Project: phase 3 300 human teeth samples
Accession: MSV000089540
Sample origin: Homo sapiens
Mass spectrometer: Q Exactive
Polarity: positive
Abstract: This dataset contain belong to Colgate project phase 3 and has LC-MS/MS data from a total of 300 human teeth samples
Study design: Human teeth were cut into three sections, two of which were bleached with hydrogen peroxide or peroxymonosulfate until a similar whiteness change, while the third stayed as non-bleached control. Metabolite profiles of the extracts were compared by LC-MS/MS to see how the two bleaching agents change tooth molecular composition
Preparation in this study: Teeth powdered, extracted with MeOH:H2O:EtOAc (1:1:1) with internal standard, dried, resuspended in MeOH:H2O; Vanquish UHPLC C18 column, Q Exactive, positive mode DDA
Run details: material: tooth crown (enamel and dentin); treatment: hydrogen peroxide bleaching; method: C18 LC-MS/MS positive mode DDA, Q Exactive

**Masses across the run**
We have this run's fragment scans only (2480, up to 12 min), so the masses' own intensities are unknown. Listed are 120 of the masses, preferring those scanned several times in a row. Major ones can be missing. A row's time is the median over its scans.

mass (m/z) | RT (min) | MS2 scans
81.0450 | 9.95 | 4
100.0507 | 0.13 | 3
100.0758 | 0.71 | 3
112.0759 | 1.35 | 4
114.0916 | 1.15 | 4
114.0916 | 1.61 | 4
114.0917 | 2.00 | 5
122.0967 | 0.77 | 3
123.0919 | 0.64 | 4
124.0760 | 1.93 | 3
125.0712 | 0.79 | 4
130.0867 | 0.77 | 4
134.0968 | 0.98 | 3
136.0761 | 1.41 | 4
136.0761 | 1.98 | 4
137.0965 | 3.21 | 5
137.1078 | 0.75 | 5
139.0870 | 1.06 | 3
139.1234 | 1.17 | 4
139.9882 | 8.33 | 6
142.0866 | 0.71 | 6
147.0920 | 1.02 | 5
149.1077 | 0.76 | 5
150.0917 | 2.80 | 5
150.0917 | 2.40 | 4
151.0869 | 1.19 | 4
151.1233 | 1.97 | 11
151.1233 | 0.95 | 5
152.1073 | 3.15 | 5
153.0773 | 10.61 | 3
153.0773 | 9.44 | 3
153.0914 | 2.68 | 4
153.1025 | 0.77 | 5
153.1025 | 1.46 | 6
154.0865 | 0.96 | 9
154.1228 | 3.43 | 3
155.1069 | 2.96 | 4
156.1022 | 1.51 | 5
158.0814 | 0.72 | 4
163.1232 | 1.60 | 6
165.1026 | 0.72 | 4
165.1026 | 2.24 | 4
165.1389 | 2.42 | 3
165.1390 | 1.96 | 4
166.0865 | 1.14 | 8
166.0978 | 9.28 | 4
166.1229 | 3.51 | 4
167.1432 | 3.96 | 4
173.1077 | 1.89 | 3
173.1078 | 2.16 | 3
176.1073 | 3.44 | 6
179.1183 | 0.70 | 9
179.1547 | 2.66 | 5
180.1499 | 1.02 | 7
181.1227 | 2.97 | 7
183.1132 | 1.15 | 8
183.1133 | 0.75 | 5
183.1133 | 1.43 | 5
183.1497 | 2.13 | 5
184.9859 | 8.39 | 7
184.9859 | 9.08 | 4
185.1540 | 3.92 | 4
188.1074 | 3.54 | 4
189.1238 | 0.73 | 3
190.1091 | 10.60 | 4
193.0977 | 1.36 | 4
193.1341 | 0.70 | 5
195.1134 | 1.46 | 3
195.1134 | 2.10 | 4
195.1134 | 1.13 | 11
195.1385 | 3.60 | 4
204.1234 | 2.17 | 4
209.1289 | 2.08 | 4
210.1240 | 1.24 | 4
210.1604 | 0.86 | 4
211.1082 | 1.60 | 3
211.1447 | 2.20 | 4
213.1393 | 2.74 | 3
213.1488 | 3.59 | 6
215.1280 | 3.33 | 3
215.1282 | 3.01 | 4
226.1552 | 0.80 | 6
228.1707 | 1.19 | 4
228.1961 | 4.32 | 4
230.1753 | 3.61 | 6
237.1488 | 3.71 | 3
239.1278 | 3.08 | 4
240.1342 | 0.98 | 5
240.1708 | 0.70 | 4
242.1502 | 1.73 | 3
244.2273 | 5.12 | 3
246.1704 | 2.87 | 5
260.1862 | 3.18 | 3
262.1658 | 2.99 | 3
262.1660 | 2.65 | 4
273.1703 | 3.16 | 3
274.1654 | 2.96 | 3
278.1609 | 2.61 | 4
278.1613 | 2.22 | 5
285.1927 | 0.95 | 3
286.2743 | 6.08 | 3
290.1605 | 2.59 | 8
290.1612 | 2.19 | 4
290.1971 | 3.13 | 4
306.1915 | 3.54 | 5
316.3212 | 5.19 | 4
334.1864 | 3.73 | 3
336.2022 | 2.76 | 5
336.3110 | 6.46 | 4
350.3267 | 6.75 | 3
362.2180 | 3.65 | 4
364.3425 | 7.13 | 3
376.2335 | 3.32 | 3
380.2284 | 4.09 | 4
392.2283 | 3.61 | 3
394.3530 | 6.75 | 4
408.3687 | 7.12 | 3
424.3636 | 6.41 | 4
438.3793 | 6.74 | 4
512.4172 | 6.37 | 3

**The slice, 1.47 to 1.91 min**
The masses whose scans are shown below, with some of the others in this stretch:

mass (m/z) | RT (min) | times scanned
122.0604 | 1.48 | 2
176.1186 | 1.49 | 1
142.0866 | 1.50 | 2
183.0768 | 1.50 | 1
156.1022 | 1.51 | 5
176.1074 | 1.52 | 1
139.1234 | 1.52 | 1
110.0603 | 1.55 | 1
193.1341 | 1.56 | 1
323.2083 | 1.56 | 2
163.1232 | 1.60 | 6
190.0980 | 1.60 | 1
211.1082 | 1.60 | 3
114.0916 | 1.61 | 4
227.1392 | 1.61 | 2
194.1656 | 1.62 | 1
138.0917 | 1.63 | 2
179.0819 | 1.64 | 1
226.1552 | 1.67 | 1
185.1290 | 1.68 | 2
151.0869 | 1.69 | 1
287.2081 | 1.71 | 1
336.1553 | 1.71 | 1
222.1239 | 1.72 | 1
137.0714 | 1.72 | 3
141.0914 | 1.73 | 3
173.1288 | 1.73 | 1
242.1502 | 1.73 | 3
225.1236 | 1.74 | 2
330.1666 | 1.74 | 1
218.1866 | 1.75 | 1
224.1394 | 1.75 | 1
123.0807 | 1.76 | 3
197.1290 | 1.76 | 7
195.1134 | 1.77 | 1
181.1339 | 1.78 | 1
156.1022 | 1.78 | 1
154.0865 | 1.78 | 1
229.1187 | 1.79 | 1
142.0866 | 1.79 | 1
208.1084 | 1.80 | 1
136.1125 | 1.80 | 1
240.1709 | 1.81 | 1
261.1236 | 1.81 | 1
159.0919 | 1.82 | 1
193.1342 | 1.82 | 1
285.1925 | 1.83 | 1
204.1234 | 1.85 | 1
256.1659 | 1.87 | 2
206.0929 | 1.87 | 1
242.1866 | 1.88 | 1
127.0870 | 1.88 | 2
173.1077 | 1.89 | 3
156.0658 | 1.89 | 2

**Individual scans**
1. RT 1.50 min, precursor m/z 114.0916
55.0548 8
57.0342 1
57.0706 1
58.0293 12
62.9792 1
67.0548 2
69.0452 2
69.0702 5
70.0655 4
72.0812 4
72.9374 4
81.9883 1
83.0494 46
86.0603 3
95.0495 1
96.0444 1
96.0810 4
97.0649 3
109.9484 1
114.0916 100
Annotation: The ion is C6H12NO+. May be an in-source fragment. Estimated probability 1.00.
Annotated peaks:
55.0548 C4H7+ (C2H5NO lost)
58.0293 C2H4NO+ (C4H8 lost)
69.0702 C5H9+ (CH3NO lost)
70.0655 C4H8N+ (C2H4O lost)
72.0812 C4H10N+ (C2H2O lost)
83.0494 C5H7O+ (CH5N lost)
86.0603 C4H8NO+ (C2H4 lost)
96.0810 C6H10N+ (H2O lost)
97.0649 C6H9O+ (NH3 lost)
114.0916 C6H12NO+ precursor

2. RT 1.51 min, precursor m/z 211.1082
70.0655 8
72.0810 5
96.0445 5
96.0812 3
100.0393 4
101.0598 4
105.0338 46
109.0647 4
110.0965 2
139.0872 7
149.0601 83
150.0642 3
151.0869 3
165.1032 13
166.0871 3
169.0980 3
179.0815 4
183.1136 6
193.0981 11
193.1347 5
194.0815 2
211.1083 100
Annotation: Ion C10H15N2O3+, likely [M+H]+ of C10H14N2O3; structure open. Estimated probability 0.71.
Annotated peaks:
70.0655 C4H8N+ (C6H7NO3 lost)
72.0810 C4H10N+ (C6H5NO3 lost)
96.0445 C5H6NO+ (C5H9NO2 lost)
100.0393 C4H6NO2+ (C6H9NO lost)
101.0598 C5H9O2+ (C5H6N2O lost)
105.0338 C7H5O+ (C3H10N2O2 lost)
109.0647 C7H9O+ (C3H6N2O2 lost)
139.0872 C7H11N2O+ (C3H4O2 lost)
149.0601 C9H9O2+ (CH6N2O lost)
165.1032 C9H13N2O+ (CH2O2 lost)
179.0815 C9H11N2O2+ (CH4O lost)
183.1136 C9H15N2O2+ (CO lost)
193.0981 C10H13N2O2+ (H2O lost)
211.1083 C10H15N2O3+ precursor

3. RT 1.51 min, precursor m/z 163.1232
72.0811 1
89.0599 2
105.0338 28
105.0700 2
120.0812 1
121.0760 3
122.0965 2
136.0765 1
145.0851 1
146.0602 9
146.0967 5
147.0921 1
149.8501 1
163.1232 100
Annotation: Tentative composition C10H15N2+. May be an in-source fragment.

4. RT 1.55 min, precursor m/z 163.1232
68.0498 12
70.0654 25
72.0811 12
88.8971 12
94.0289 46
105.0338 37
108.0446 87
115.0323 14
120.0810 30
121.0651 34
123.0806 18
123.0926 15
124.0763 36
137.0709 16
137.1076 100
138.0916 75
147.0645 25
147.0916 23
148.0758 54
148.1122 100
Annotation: Tentative composition C10H15N2+. This scan alone may not settle the call. Much of the strong signal is not assigned to this ion.

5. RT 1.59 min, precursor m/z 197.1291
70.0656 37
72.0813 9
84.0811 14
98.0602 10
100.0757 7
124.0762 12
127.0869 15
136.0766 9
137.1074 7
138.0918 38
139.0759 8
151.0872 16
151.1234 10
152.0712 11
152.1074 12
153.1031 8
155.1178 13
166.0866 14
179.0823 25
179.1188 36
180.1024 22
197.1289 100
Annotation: The ion is C10H17N2O2+. Estimated probability 0.99.
Annotated peaks:
70.0656 C4H8N+ (C6H9NO2 lost)
72.0813 C4H10N+ (C6H7NO2 lost)
84.0811 C5H10N+ (C5H7NO2 lost)
98.0602 C5H8NO+ (C5H9NO lost)
100.0757 C5H10NO+ (C5H7NO lost)
124.0762 C7H10NO+ (C3H7NO lost)
127.0869 C6H11N2O+ (C4H6O lost)
136.0766 C8H10NO+ (C2H7NO lost)
137.1074 C8H13N2+ (C2H4O2 lost)
138.0918 C8H12NO+ (C2H5NO lost)
139.0759 C8H11O2+ (C2H6N2 lost)
151.0872 C8H11N2O+ (C2H6O lost)
151.1234 C9H15N2+ (CH2O2 lost)
152.0712 C8H10NO2+ (C2H7N lost)
152.1074 C9H14NO+ (CH3NO lost)
153.1031 C8H13N2O+ (C2H4O lost)
155.1178 C8H15N2O+ (C2H2O lost)
166.0866 C9H12NO2+ (CH5N lost)
179.1188 C10H15N2O+ (H2O lost)
180.1024 C10H14NO2+ (NH3 lost)
197.1289 C10H17N2O2+ precursor

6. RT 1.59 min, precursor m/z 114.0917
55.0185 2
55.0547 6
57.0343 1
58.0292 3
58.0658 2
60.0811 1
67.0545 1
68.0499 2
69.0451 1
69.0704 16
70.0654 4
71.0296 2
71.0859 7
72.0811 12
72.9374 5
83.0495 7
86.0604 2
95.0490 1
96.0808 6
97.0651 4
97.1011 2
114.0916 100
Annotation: The ion is C6H12NO+. May be an in-source fragment. Estimated probability 1.00.
Annotated peaks:
55.0185 C3H3O+ (C3H9N lost)
55.0547 C4H7+ (C2H5NO lost)
57.0343 C3H5O+ (C3H7N lost)
58.0292 C2H4NO+ (C4H8 lost)
58.0658 C3H8N+ (C3H4O lost)
60.0811 C3H10N+ (C3H2O lost)
67.0545 C5H7+ (CH5NO lost)
68.0499 C4H6N+ (C2H6O lost)
69.0704 C5H9+ (CH3NO lost)
70.0654 C4H8N+ (C2H4O lost)
71.0859 C5H11+ (HNCO lost)
72.0811 C4H10N+ (C2H2O lost)
83.0495 C5H7O+ (CH5N lost)
86.0604 C4H8NO+ (C2H4 lost)
96.0808 C6H10N+ (H2O lost)
97.0651 C6H9O+ (NH3 lost)
114.0916 C6H12NO+ precursor

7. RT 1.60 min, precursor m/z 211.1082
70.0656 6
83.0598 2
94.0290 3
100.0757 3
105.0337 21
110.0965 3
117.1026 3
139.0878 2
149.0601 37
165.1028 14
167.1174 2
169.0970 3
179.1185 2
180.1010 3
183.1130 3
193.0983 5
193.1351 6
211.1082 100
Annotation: Ion C10H15N2O3+, likely [M+H]+ of C10H14N2O3; structure open. Estimated probability 0.77.
Structure candidates for C10H14N2O3 [M+H]+, most likely first:
Cyclic-Pro-hyp, O=C1C2CC(O)CN2C(=O)C2CCCN12, p=4%
3-methyl-2-(1H-pyrrole-2-carbonylamino)butanoic acid, CC(C)C(NC(=O)c1ccc[nH]1)C(=O)O, p=4%
Pelopurin A, O=C1C2CCCN2C(=O)C2(O)CCCN12, p=3%
something else, p=89%
Annotated peaks:
70.0656 C4H8N+ (C6H7NO3 lost)
83.0598 C4H7N2+ (C6H8O3 lost)
94.0290 C5H4NO+ (C5H11NO2 lost)
100.0757 C5H10NO+ (C5H5NO2 lost)
105.0337 C7H5O+ (C3H10N2O2 lost)
110.0965 C7H12N+ (C3H3NO3 lost)
139.0878 C7H11N2O+ (C3H4O2 lost)
149.0601 C9H9O2+ (CH6N2O lost)
165.1028 C9H13N2O+ (CH2O2 lost)
167.1174 C9H15N2O+ (CO2 lost)
169.0970 C8H13N2O2+ (C2H2O lost)
183.1130 C9H15N2O2+ (CO lost)
193.0983 C10H13N2O2+ (H2O lost)
211.1082 C10H15N2O3+ precursor

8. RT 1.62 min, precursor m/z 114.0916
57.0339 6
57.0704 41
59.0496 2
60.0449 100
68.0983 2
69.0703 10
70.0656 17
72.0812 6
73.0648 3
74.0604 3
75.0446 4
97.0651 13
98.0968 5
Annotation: The ion is C6H12NO+. May be an in-source fragment. Estimated probability 1.00.
Annotated peaks:
57.0339 C3H5O+ (C3H7N lost)
57.0704 C4H9+ (C2H3NO lost)
60.0449 C2H6NO+ (C4H6 lost)
69.0703 C5H9+ (CH3NO lost)
70.0656 C4H8N+ (C2H4O lost)
72.0812 C4H10N+ (C2H2O lost)
97.0651 C6H9O+ (NH3 lost)

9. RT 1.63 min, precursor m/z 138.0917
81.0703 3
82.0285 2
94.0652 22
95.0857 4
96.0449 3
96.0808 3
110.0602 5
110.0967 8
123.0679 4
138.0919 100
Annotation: The ion is C8H12NO+. Estimated probability 1.00.
Annotated peaks:
81.0703 C6H9+ (C2H3NO lost)
82.0285 C4H4NO+ (C4H8 lost)
94.0652 C6H8N+ (C2H4O lost)
95.0857 C7H11+ (HNCO lost)
96.0449 C5H6NO+ (C3H6 lost)
96.0808 C6H10N+ (C2H2O lost)
110.0602 C6H8NO+ (C2H4 lost)
110.0967 C7H12N+ (CO lost)
138.0919 C8H12NO+ precursor

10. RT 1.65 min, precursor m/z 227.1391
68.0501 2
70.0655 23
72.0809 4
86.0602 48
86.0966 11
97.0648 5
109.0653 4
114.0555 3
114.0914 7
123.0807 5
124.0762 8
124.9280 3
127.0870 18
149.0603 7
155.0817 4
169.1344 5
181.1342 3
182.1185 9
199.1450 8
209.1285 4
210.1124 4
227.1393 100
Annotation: Ion C11H19N2O3+, likely [M+H]+ of C11H18N2O3; structure open. Estimated probability 0.90. Class: Carboxylic acids and derivatives.
Annotated peaks:
68.0501 C4H6N+ (C7H13NO3 lost)
70.0655 C4H8N+ (C7H11NO3 lost)
72.0809 C4H10N+ (C7H9NO3 lost)
86.0602 C4H8NO+ (C7H11NO2 lost)
86.0966 C5H12N+ (C6H7NO3 lost)
97.0648 C6H9O+ (C5H10N2O2 lost)
109.0653 C7H9O+ (C4H10N2O2 lost)
114.0555 C5H8NO2+ (C6H11NO lost)
114.0914 C6H12NO+ (C5H7NO2 lost)
124.0762 C7H10NO+ (C4H9NO2 lost)
127.0870 C6H11N2O+ (C5H8O2 lost)
149.0603 C9H9O2+
155.0817 C7H11N2O2+ (C4H8O lost)
169.1344 C9H17N2O+ (C2H2O2 lost)
181.1342 C10H17N2O+ (CH2O2 lost)
182.1185 C10H16NO2+ (CH3NO lost)
199.1450 C10H19N2O2+ (CO lost)
209.1285 C11H17N2O2+ (H2O lost)
210.1124 C11H16NO3+ (NH3 lost)
227.1393 C11H19N2O3+ precursor

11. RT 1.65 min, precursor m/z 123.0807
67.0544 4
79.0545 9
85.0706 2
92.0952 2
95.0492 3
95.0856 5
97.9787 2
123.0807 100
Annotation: The ion is C8H11O+. May be an in-source fragment. Estimated probability 1.00.
Annotated peaks:
67.0544 C5H7+ (C3H4O lost)
79.0545 C6H7+ (C2H4O lost)
95.0492 C6H7O+ (C2H4 lost)
95.0856 C7H11+ (CO lost)

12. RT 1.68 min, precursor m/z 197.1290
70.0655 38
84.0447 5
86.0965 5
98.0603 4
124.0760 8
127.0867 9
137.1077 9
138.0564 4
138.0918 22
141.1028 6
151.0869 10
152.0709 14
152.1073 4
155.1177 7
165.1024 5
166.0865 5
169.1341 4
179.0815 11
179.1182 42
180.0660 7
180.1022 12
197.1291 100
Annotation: The ion is C10H17N2O2+. Estimated probability 0.99.
Annotated peaks:
70.0655 C4H8N+ (C6H9NO2 lost)
84.0447 C4H6NO+ (C6H11NO lost)
86.0965 C5H12N+ (C5H5NO2 lost)
98.0603 C5H8NO+ (C5H9NO lost)
124.0760 C7H10NO+ (C3H7NO lost)
127.0867 C6H11N2O+ (C4H6O lost)
137.1077 C8H13N2+ (C2H4O2 lost)
138.0918 C8H12NO+ (C2H5NO lost)
141.1028 C7H13N2O+ (C3H4O lost)
151.0869 C8H11N2O+ (C2H6O lost)
152.0709 C8H10NO2+ (C2H7N lost)
152.1073 C9H14NO+ (CH3NO lost)
155.1177 C8H15N2O+ (C2H2O lost)
165.1024 C9H13N2O+ (CH4O lost)
166.0865 C9H12NO2+ (CH5N lost)
169.1341 C9H17N2O+ (CO lost)
179.1182 C10H15N2O+ (H2O lost)
180.1022 C10H14NO2+ (NH3 lost)
197.1291 C10H17N2O2+ precursor

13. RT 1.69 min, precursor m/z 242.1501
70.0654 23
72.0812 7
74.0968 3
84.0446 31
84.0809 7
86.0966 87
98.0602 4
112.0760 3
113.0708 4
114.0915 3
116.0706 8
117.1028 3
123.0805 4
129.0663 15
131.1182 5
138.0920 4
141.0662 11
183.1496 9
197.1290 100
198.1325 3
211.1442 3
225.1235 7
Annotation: Ion C11H20N3O3+, likely [M+H]+ of C11H19N3O3; structure open. Estimated probability 0.72. Class: Carboxylic acids and derivatives.
Structure candidates for C11H19N3O3 [M+H]+, most likely first:
CC(C)CC1NC(=O)C(CCC(N)=O)NC1=O, p=50%
CC(C)CC(NC(=O)C1CCC(=O)N1)C(N)=O, p=14%
something else, p=36%
Annotated peaks:
70.0654 C4H8N+ (C7H12N2O3 lost)
72.0812 C4H10N+ (C7H10N2O3 lost)
84.0446 C4H6NO+ (C7H14N2O2 lost)
84.0809 C5H10N+ (C6H10N2O3 lost)
86.0966 C5H12N+ (C6H8N2O3 lost)
98.0602 C5H8NO+ (C6H12N2O2 lost)
116.0706 C5H10NO2+ (C6H10N2O lost)
129.0663 C5H9N2O2+ (C6H11NO lost)
131.1182 C6H15N2O+ (C5H5NO2 lost)
141.0662 C6H9N2O2+ (C5H11NO lost)
183.1496 C10H19N2O+ (CHNO2 lost)
197.1290 C10H17N2O2+ (CH3NO lost)
225.1235 C11H17N2O3+ (NH3 lost)

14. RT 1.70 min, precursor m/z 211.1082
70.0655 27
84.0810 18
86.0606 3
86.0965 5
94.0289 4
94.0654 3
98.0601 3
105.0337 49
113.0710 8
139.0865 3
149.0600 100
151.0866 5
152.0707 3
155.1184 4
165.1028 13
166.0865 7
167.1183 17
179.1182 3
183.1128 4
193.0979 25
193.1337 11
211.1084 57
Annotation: Ion C10H15N2O3+, likely [M+H]+ of C10H14N2O3; structure open. Estimated probability 0.71.
Annotated peaks:
70.0655 C4H8N+ (C6H7NO3 lost)
84.0810 C5H10N+ (C5H5NO3 lost)
86.0965 C5H12N+ (C5H3NO3 lost)
94.0289 C5H4NO+ (C5H11NO2 lost)
105.0337 C7H5O+ (C3H10N2O2 lost)
113.0710 C5H9N2O+ (C5H6O2 lost)
149.0600 C9H9O2+ (CH6N2O lost)
151.0866 C8H11N2O+ (C2H4O2 lost)
165.1028 C9H13N2O+ (CH2O2 lost)
166.0865 C9H12NO2+ (CH3NO lost)
167.1183 C9H15N2O+ (CO2 lost)
193.0979 C10H13N2O2+ (H2O lost)
211.1084 C10H15N2O3+ precursor

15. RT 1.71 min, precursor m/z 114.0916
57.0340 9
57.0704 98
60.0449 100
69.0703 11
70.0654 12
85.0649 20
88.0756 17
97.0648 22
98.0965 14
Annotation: The ion is C6H12NO+. Estimated probability 1.00.
Annotated peaks:
57.0340 C3H5O+ (C3H7N lost)
57.0704 C4H9+ (C2H3NO lost)
60.0449 C2H6NO+ (C4H6 lost)
69.0703 C5H9+ (CH3NO lost)
70.0654 C4H8N+ (C2H4O lost)
85.0649 C5H9O+ (CH3N lost)
88.0756 C4H10NO+ (C2H2 lost)
97.0648 C6H9O+ (NH3 lost)

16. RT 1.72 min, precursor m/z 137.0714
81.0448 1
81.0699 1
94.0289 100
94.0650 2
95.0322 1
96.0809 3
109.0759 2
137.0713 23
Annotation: The ion is C7H9N2O+. Estimated probability 0.98.
Annotated peaks:
94.0289 C5H4NO+ (C2H5N lost)
137.0713 C7H9N2O+ precursor

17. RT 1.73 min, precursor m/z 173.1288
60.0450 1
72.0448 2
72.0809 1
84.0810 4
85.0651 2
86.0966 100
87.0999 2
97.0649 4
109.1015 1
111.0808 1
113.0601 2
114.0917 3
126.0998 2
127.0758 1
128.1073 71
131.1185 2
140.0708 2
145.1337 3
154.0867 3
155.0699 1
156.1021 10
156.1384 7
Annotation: The ion is C8H17N2O2+. Estimated probability 1.00. Class: Carboxylic acids and derivatives.
Structure candidates for C8H16N2O2 [M+H]+, most likely first:
N-(5-formamidopentyl)acetamide, CC(=O)NCCCCCNC=O (in silico), p=11%
2-acetamido-4-methylpentanamide, CC(=O)NC(CC(C)C)C(N)=O, p=4%
something else, p=85%
Annotated peaks:
86.0966 C5H12N+ (C3H5NO2 lost)
97.0649 C6H9O+ (C2H8N2O lost)
128.1073 C7H14NO+ (CH3NO lost)
156.1021 C8H14NO2+ (NH3 lost)

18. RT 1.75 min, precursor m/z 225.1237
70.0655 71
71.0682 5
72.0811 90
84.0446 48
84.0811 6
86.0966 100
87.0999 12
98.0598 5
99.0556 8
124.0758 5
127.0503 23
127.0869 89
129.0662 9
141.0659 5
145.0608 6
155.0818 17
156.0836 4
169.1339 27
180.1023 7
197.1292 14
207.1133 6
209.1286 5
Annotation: Appears at about the same time as scan 13, and the two masses fit one molecule, C11H19N3O3, as [M+H]+ there and [M+H-NH3]+ here. The ion is then C11H17N2O3+.
Annotated peaks:
70.0655 C4H8N+ (C7H9NO3 lost)
72.0811 C4H10N+ (C7H7NO3 lost)
84.0446 C4H6NO+ (C7H11NO2 lost)
84.0811 C5H10N+ (C6H7NO3 lost)
86.0966 C5H12N+ (C6H5NO3 lost)
98.0598 C5H8NO+ (C6H9NO2 lost)
99.0556 C4H7N2O+ (C7H10O2 lost)
124.0758 C7H10NO+ (C4H7NO2 lost)
127.0503 C5H7N2O2+ (C6H10O lost)
127.0869 C6H11N2O+ (C5H6O2 lost)
129.0662 C5H9N2O2+ (C6H8O lost)
141.0659 C6H9N2O2+ (C5H8O lost)
145.0608 C5H9N2O3+ (C6H8 lost)
155.0818 C7H11N2O2+ (C4H6O lost)
169.1339 C9H17N2O+ (C2O2 lost)
180.1023 C10H14NO2+ (CH3NO lost)
197.1292 C10H17N2O2+ (CO lost)
207.1133 C11H15N2O2+ (H2O lost)

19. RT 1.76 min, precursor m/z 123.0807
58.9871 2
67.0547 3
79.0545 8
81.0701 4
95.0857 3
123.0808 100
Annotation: The ion is C8H11O+. May be an in-source fragment. Estimated probability 0.99.
Annotated peaks:
67.0547 C5H7+ (C3H4O lost)
79.0545 C6H7+ (C2H4O lost)
81.0701 C6H9+ (C2H2O lost)
95.0857 C7H11+ (CO lost)

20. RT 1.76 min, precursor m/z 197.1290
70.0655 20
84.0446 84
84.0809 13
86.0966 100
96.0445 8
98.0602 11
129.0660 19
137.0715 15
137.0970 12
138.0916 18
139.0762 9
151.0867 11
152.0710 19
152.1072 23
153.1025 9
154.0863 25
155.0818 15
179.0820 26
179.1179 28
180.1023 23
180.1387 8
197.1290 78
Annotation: The ion is C10H17N2O2+. Estimated probability 0.98.
Annotated peaks:
70.0655 C4H8N+ (C6H9NO2 lost)
84.0446 C4H6NO+ (C6H11NO lost)
84.0809 C5H10N+ (C5H7NO2 lost)
86.0966 C5H12N+ (C5H5NO2 lost)
96.0445 C5H6NO+ (C5H11NO lost)
98.0602 C5H8NO+ (C5H9NO lost)
129.0660 C5H9N2O2+ (C5H8 lost)
137.0715 C7H9N2O+ (C3H8O lost)
137.0970 C9H13O+ (CH4N2O lost)
138.0916 C8H12NO+ (C2H5NO lost)
139.0762 C8H11O2+ (C2H6N2 lost)
151.0867 C8H11N2O+ (C2H6O lost)
152.0710 C8H10NO2+ (C2H7N lost)
152.1072 C9H14NO+ (CH3NO lost)
153.1025 C8H13N2O+ (C2H4O lost)
154.0863 C8H12NO2+ (C2H5N lost)
155.0818 C7H11N2O2+ (C3H6 lost)
179.1179 C10H15N2O+ (H2O lost)
180.1023 C10H14NO2+ (NH3 lost)
197.1290 C10H17N2O2+ precursor

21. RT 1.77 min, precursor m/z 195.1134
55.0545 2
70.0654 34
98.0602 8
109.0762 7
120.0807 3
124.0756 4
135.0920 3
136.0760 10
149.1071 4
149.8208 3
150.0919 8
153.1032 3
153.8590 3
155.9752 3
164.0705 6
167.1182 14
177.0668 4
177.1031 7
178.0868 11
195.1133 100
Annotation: Likely O=C1C2CCCN2C(=O)C2CCCN12 or a close isomer (C10H14N2O2, [M+H]+). Estimated probability 0.74. Class: Carboxylic acids and derivatives.
Annotated peaks:
55.0545 C4H7+ (C6H8N2O2 lost)
70.0654 C4H8N+ (C6H7NO2 lost)
98.0602 C5H8NO+ (C5H7NO lost)
109.0762 C6H9N2+ (C4H6O2 lost)
120.0807 C8H10N+ (C2H5NO2 lost)
124.0756 C7H10NO+ (C3H5NO lost)
135.0920 C8H11N2+ (C2H4O2 lost)
136.0760 C8H10NO+ (C2H5NO lost)
149.1071 C9H13N2+ (CH2O2 lost)
150.0919 C9H12NO+ (CH3NO lost)
153.1032 C8H13N2O+ (C2H2O lost)
164.0705 C9H10NO2+ (CH5N lost)
167.1182 C9H15N2O+ (CO lost)
177.1031 C10H13N2O+ (H2O lost)
178.0868 C10H12NO2+ (NH3 lost)
195.1133 C10H15N2O2+ precursor

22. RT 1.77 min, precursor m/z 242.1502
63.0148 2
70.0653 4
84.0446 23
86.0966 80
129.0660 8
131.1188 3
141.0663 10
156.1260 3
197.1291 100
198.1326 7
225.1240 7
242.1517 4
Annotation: [M+H]+ of C11H19N3O3; a weak lead is CC(C)CC1NC(=O)C(CCC(N)=O)NC1=O or something close to it. Estimated probability 0.51.
Annotated peaks:
84.0446 C4H6NO+ (C7H14N2O2 lost)
86.0966 C5H12N+ (C6H8N2O3 lost)
129.0660 C5H9N2O2+ (C6H11NO lost)
141.0663 C6H9N2O2+ (C5H11NO lost)
197.1291 C10H17N2O2+ (CH3NO lost)
225.1240 C11H17N2O3+ (NH3 lost)
242.1517 C11H20N3O3+ precursor

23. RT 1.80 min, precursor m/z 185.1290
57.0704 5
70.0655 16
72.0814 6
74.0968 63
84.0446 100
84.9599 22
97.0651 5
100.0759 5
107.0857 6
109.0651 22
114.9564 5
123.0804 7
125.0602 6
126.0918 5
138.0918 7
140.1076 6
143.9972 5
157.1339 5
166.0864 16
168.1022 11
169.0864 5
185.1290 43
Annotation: Ion C9H17N2O2+, likely [M+H]+ of C9H16N2O2; structure open. Estimated probability 0.85. Class: Carboxylic acids and derivatives.
Annotated peaks:
57.0704 C4H9+ (C5H8N2O2 lost)
70.0655 C4H8N+ (C5H9NO2 lost)
72.0814 C4H10N+ (C5H7NO2 lost)
74.0968 C4H12N+ (C5H5NO2 lost)
84.0446 C4H6NO+ (C5H11NO lost)
97.0651 C6H9O+ (C3H8N2O lost)
100.0759 C5H10NO+ (C4H7NO lost)
107.0857 C8H11+ (CH6N2O2 lost)
109.0651 C7H9O+ (C2H8N2O lost)
125.0602 C7H9O2+ (C2H8N2 lost)
126.0918 C7H12NO+ (C2H5NO lost)
138.0918 C8H12NO+ (CH5NO lost)
140.1076 C8H14NO+ (CH3NO lost)
157.1339 C8H17N2O+ (CO lost)
168.1022 C9H14NO2+ (NH3 lost)
185.1290 C9H17N2O2+ precursor

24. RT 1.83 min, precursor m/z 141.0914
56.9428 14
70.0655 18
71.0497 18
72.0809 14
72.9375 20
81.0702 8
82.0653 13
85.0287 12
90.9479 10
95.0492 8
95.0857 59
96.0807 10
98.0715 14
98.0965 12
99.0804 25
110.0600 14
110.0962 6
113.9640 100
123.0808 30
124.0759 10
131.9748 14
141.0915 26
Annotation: Mass differences fit C2H2O to 99.0804, CH2O2 to 95.0857, C4H8 to 85.0287. Fragments with one fitting formula: 110.0600 C6H8NO+, 99.0804 C6H11O+, 98.0715 C4H8N3+, 96.0807 C6H10N+, 95.0857 C7H11+, 95.0492 C6H7O+, 85.0287 C4H5O2+, 82.0653 C5H8N+, 81.0702 C6H9+, 72.0809 C4H10N+, 71.0497 C4H7O+, 70.0655 C4H8N+. Commonly read as 70.0655 (proline immonium), though other structures fit.

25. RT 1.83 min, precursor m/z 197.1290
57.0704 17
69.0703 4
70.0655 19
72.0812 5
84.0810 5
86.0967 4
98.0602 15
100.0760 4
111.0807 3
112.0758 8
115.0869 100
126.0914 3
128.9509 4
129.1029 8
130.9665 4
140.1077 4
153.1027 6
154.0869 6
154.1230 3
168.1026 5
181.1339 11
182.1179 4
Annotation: Tentative composition C10H17N2O2+. Estimated probability 0.76.
Annotated peaks:
57.0704 C4H9+ (C6H8N2O2 lost)
69.0703 C5H9+ (C5H8N2O2 lost)
70.0655 C4H8N+ (C6H9NO2 lost)
72.0812 C4H10N+ (C6H7NO2 lost)
84.0810 C5H10N+ (C5H7NO2 lost)
98.0602 C5H8NO+ (C5H9NO lost)
112.0758 C6H10NO+ (C4H7NO lost)
115.0869 C5H11N2O+ (C5H6O lost)
129.1029 C6H13N2O+ (C4H4O lost)
153.1027 C8H13N2O+ (C2H4O lost)
154.0869 C8H12NO2+ (C2H5N lost)
168.1026 C9H14NO2+ (CH3N lost)

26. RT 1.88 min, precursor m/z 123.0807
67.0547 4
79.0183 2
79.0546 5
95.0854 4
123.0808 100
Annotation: Ion C8H11O+, likely [M+H]+ of C8H10O; structure open. Estimated probability 0.85.
Structure candidates for C8H10O [M+H]+, most likely first:
2-Phenylethanol, OCCc1ccccc1, p=26%
2-[(1R,2S,5R)-2-bicyclo[3.1.0]hex-3-enyl]acetaldehyde, O=CCC1C=CC2CC12, p=4%
3-cyclopenta-1,4-dien-1-ylpropanal, O=CCCC1=CCC=C1, p=3%
something else, p=67%
Annotated peaks:
67.0547 C5H7+ (C3H4O lost)
79.0183 C5H3O+ (C3H8 lost)
79.0546 C6H7+ (C2H4O lost)
95.0854 C7H11+ (CO lost)

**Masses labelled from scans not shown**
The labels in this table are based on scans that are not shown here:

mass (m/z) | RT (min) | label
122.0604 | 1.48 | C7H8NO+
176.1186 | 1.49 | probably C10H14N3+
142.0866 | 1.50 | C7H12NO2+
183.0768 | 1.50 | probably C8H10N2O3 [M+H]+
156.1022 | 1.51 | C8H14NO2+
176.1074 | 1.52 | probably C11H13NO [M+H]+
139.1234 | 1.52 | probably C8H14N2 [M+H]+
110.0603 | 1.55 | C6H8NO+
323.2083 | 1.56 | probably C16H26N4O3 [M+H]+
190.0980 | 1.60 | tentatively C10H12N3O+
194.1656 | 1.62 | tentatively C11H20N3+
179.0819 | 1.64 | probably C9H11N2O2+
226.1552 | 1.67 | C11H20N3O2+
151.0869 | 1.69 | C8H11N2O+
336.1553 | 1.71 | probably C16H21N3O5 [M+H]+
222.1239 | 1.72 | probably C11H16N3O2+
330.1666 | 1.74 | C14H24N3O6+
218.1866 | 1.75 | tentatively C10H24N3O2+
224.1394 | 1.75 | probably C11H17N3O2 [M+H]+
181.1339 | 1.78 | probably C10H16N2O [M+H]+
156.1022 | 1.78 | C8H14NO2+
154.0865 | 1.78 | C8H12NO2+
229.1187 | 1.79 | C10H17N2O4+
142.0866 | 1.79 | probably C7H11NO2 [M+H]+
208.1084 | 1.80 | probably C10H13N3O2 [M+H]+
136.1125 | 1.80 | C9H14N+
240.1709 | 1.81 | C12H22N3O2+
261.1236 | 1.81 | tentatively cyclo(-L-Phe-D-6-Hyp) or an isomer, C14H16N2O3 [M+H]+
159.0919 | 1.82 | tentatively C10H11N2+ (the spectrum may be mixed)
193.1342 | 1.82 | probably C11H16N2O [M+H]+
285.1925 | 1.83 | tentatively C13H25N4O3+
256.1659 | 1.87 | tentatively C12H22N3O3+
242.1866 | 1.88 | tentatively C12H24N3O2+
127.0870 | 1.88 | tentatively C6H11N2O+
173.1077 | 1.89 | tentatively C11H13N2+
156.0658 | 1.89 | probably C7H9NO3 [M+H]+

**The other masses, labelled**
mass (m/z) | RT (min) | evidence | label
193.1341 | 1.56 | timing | probably [M+NH4]+ of the molecule that gives 176.1074 (C11H13NO)
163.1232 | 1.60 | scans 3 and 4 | tentatively C10H15N2+
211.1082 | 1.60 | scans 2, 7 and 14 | probably C10H14N2O3 [M+H]+
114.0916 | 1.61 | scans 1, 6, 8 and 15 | C6H12NO+
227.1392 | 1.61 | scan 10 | probably C11H18N2O3 [M+H]+
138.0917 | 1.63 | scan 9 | C8H12NO+
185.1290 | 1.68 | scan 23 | probably C9H16N2O2 [M+H]+
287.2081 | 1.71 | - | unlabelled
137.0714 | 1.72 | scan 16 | C7H9N2O+
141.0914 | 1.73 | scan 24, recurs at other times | unlabelled (perhaps background, or a peak's tail)
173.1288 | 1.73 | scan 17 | C8H17N2O2+
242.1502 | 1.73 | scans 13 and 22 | tentatively CC(C)CC1NC(=O)C(CCC(N)=O)NC1=O or an isomer, C11H19N3O3 [M+H]+
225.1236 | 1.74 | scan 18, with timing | probably [M+H-NH3]+ of the molecule that gives 242.1502 (tentatively CC(C)CC1NC(=O)C(CCC(N)=O)NC1=O or an isomer)
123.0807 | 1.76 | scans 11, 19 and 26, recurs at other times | probably C8H10O [M+H]+ (perhaps background, or a peak's tail)
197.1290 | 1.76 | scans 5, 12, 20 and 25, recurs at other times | C10H17N2O2+ (perhaps background, or a peak's tail)
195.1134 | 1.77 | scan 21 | likely O=C1C2CCCN2C(=O)C2CCCN12 or an isomer, C10H14N2O2 [M+H]+
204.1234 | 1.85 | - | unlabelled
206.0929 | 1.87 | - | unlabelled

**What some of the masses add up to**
- At 1.52 min, 2 masses probably come from one molecule, C11H13NO: 176.1074 [M+H]+ and 193.1341 [M+NH4]+.
- At 1.73 min, 2 masses probably come from one molecule, tentatively CC(C)CC1NC(=O)C(CCC(N)=O)NC1=O or an isomer (C11H19N3O3): 242.1502 [M+H]+ and 225.1236 [M+H-NH3]+.